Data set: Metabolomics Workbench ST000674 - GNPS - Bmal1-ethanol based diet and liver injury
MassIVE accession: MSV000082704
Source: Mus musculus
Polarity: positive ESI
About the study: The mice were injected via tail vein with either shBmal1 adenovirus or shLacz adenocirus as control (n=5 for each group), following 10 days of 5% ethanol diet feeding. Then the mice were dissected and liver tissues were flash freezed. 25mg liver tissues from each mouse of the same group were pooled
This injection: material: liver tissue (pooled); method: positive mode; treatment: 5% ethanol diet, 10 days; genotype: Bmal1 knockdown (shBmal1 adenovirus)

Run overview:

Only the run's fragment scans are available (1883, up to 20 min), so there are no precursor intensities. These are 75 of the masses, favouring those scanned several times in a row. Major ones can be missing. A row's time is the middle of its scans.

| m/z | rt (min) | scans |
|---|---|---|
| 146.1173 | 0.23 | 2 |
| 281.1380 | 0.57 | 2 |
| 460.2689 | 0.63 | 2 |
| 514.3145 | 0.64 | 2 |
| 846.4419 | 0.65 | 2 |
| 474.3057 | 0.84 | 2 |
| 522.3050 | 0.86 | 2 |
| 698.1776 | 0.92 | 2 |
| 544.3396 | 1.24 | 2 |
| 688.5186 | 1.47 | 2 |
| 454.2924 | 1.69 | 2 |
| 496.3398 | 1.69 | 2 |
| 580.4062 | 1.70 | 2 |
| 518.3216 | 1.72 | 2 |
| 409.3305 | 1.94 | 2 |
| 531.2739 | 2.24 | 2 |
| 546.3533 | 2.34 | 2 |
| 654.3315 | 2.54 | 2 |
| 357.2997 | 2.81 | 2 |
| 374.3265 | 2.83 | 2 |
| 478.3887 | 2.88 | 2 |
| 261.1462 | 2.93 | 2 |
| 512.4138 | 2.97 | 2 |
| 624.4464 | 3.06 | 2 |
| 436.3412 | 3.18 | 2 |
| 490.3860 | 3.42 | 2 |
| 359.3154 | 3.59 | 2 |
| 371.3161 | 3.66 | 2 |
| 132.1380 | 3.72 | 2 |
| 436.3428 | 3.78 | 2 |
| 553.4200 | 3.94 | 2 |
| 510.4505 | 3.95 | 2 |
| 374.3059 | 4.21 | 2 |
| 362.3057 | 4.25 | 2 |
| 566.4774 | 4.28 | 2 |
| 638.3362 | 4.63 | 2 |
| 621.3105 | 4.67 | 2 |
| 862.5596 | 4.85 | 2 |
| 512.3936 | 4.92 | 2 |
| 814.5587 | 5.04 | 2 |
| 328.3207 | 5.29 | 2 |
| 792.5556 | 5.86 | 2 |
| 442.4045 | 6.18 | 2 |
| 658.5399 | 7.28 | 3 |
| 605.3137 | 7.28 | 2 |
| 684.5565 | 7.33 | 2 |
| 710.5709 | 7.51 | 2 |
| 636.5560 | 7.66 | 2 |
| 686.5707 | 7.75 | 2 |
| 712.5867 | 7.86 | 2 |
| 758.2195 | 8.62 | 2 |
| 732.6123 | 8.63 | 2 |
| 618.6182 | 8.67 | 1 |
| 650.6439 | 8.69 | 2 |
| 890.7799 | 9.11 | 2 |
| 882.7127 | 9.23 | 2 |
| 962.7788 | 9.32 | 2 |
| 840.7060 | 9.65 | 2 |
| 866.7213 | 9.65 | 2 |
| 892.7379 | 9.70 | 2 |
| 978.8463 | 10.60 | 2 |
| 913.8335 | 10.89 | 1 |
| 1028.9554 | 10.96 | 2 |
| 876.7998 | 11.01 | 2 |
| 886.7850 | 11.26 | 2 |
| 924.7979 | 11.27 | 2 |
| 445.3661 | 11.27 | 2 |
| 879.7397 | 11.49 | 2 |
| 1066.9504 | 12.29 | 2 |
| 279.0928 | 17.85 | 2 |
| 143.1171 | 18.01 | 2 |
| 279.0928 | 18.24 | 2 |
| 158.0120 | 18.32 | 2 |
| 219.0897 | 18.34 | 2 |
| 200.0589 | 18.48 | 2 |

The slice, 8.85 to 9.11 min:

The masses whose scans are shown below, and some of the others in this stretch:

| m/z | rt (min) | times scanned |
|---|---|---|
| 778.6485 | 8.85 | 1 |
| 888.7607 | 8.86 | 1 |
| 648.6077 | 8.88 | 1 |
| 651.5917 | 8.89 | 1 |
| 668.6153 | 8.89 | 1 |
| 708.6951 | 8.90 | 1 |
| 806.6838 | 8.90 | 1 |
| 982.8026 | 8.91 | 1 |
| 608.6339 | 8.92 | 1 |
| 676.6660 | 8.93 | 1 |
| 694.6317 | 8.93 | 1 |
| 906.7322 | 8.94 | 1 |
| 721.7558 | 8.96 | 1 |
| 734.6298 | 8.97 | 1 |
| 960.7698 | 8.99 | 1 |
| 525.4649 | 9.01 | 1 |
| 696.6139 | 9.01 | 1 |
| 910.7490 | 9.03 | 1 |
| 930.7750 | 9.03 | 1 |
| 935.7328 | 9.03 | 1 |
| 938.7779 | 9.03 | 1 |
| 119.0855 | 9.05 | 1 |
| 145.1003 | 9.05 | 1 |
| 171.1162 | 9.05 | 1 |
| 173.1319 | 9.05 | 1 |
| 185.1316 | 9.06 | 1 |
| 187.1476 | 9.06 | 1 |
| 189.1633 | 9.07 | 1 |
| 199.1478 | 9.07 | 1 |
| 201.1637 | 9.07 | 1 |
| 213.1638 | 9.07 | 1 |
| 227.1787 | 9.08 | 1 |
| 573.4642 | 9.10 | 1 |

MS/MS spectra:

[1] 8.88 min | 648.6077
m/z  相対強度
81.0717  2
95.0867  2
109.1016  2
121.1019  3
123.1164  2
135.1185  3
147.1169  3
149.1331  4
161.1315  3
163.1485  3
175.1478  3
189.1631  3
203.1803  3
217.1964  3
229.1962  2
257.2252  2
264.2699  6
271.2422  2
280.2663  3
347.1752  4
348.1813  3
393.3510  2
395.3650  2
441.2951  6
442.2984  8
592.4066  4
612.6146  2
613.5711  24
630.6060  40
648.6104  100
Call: Neutral losses: H2O + NH3 to 613.5711. Fragments with one fitting formula: 163.1485 C12H19+, 149.1331 C11H17+, 147.1169 C11H15+, 123.1164 C9H15+, 121.1019 C9H13+.

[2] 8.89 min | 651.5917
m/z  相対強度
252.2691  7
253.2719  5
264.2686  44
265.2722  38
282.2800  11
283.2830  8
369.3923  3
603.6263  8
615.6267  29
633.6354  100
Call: Composition C41H79O5+; not identified further. Another ion of the same compound would help confirm this. Some main peaks are unassigned, so the spectrum may be mixed.

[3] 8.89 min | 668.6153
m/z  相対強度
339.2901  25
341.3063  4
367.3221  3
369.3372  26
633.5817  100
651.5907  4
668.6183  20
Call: Assigned product ions: 633.5817 C41H77O4+, 369.3372 C23H45O3+. Level 3: DG 18:1_20:0 | C41H78O5 | [M+NH4]+. Chain lengths come from the fragments; sn-positions and double-bond positions are open.

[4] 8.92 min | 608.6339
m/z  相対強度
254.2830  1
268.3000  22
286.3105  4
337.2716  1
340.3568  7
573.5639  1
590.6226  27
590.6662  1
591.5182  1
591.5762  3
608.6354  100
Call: C40H82NO2+; most likely C40H81NO2 as [M+H]+. No structure assigned. (p = 0.99)

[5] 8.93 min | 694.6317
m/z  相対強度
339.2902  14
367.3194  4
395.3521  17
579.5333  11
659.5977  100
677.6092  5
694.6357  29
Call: Assigned product ions: 659.5977 C43H79O4+, 395.3521 C25H47O3+. C43H84NO5+; most likely C43H80O5 as [M+NH4]+. No structure assigned. (p = 0.99) Class: Glycerolipids.

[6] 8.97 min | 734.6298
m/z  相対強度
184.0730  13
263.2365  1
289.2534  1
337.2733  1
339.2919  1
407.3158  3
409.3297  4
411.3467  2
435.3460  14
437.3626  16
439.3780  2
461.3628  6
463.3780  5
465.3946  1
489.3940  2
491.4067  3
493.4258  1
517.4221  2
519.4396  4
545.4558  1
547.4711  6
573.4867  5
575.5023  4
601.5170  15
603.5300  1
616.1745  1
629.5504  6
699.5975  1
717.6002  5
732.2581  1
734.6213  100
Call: [M+NH4]+ of TG 42:3, C45H80O6 (rule-based lipid annotation).

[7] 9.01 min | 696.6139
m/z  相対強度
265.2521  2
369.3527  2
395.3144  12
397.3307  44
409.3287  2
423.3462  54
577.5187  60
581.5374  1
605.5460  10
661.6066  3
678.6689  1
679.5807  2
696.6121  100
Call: Assigned ions: 577.5187 C37H69O4+, 423.3462 C26H47O4+, 397.3307 C24H45O4+, 395.3144 C24H43O4+, 369.3527 C27H45+. C42H82NO6+; most likely C42H78O6 as [M+NH4]+. No structure assigned. (p = 0.98) Class: Glycerolipids.

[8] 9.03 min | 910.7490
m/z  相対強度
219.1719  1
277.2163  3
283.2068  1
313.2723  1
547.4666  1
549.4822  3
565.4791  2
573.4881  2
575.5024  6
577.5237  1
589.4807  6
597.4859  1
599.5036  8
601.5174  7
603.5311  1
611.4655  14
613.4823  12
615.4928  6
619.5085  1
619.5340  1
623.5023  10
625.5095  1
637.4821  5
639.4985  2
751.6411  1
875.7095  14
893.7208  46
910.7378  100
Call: C57H100NO7+; most likely C57H96O7 as [M+NH4]+. No structure assigned. (p = 0.92) Class: Glycerolipids.

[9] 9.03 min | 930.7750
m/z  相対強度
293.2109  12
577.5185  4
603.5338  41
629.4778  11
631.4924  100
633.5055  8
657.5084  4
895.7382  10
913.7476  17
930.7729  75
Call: Ion formula probably C57H104NO8+.

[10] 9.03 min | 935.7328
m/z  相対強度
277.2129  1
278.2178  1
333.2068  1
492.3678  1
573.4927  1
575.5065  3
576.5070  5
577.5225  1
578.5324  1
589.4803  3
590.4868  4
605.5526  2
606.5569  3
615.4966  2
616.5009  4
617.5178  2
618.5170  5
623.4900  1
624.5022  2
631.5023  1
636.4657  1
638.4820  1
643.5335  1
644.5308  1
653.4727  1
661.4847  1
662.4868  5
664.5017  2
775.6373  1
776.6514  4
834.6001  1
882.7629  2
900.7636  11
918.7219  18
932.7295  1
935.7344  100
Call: Composition C57H100NaO8+; not identified further. (p = 0.93) Class: Glycerolipids. Another ion of the same compound would help confirm this.

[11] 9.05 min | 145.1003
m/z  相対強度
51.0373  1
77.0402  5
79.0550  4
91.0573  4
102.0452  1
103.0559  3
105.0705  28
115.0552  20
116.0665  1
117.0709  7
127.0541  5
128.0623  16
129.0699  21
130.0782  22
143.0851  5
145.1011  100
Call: Composition C11H13+; not identified further. (p = 0.99)

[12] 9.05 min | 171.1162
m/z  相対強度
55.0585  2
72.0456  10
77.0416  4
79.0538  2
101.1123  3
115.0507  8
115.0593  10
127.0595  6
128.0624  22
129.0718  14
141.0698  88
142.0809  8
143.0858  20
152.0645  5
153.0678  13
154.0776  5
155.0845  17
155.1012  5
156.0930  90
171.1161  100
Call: Composition C13H15+; not identified further. Possibly formed in the source. (p = 0.98)

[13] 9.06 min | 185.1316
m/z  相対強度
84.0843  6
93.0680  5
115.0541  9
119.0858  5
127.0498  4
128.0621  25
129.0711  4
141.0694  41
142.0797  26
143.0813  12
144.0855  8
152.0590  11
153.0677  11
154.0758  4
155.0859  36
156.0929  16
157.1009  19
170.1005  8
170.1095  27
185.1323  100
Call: Composition C14H17+; not identified further. Possibly formed in the source. (p = 0.92)

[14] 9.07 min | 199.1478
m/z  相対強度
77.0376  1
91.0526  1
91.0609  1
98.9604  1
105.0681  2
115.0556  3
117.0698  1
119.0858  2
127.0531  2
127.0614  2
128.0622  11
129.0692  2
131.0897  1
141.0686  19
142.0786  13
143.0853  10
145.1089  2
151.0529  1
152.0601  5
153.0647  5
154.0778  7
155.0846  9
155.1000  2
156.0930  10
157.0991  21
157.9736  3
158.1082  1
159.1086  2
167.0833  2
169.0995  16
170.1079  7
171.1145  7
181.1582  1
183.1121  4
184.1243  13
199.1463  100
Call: Neutral losses: C4H8 to 143.0853. Fragments with one fitting formula: 143.0853 C11H11+, 129.0692 C10H9+, 119.0858 C9H11+.

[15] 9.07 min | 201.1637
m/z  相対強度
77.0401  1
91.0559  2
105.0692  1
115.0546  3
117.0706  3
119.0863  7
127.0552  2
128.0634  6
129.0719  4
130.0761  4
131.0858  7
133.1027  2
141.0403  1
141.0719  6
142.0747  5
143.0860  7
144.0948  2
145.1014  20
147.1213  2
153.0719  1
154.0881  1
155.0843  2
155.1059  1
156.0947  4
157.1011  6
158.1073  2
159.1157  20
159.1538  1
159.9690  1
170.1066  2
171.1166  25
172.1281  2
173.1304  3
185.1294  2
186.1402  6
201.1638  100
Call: Fragments: 171.1166 C13H15+, 145.1014 C11H13+. Composition C15H21+; not identified further. (p = 1.00)

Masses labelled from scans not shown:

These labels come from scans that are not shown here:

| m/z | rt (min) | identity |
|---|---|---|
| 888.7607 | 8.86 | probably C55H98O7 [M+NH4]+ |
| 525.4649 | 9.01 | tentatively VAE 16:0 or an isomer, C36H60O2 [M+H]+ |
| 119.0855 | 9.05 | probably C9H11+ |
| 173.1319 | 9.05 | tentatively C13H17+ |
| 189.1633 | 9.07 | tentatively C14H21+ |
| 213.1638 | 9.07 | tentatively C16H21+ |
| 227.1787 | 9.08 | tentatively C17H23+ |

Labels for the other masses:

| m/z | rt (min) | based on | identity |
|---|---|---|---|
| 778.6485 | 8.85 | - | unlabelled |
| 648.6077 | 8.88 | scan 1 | unlabelled |
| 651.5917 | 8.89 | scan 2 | probably C41H79O5+ (the spectrum may be mixed) |
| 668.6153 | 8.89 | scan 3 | DG 18:1_20:0, C41H78O5 [M+NH4]+ |
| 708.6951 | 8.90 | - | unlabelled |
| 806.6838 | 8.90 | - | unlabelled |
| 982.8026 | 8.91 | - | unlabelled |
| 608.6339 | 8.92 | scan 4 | probably C40H81NO2 [M+H]+ |
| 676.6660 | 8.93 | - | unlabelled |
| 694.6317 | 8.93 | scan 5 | probably C43H80O5 [M+NH4]+ |
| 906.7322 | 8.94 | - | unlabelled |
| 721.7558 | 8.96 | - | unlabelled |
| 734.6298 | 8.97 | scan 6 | TG 42:3, C45H80O6 [M+NH4]+ |
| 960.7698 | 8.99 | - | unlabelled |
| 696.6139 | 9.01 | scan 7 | probably C42H78O6 [M+NH4]+ |
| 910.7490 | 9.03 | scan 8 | probably C57H96O7 [M+NH4]+ |
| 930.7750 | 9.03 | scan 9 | tentatively C57H104NO8+ |
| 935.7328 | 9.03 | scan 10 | probably C57H100NaO8+ |
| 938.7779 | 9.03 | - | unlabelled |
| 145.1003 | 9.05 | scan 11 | C11H13+ |
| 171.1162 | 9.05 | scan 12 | probably C13H15+ |
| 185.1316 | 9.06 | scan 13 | probably C14H17+ |
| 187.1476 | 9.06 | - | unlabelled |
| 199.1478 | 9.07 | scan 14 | unlabelled |
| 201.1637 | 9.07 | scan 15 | C15H21+ |
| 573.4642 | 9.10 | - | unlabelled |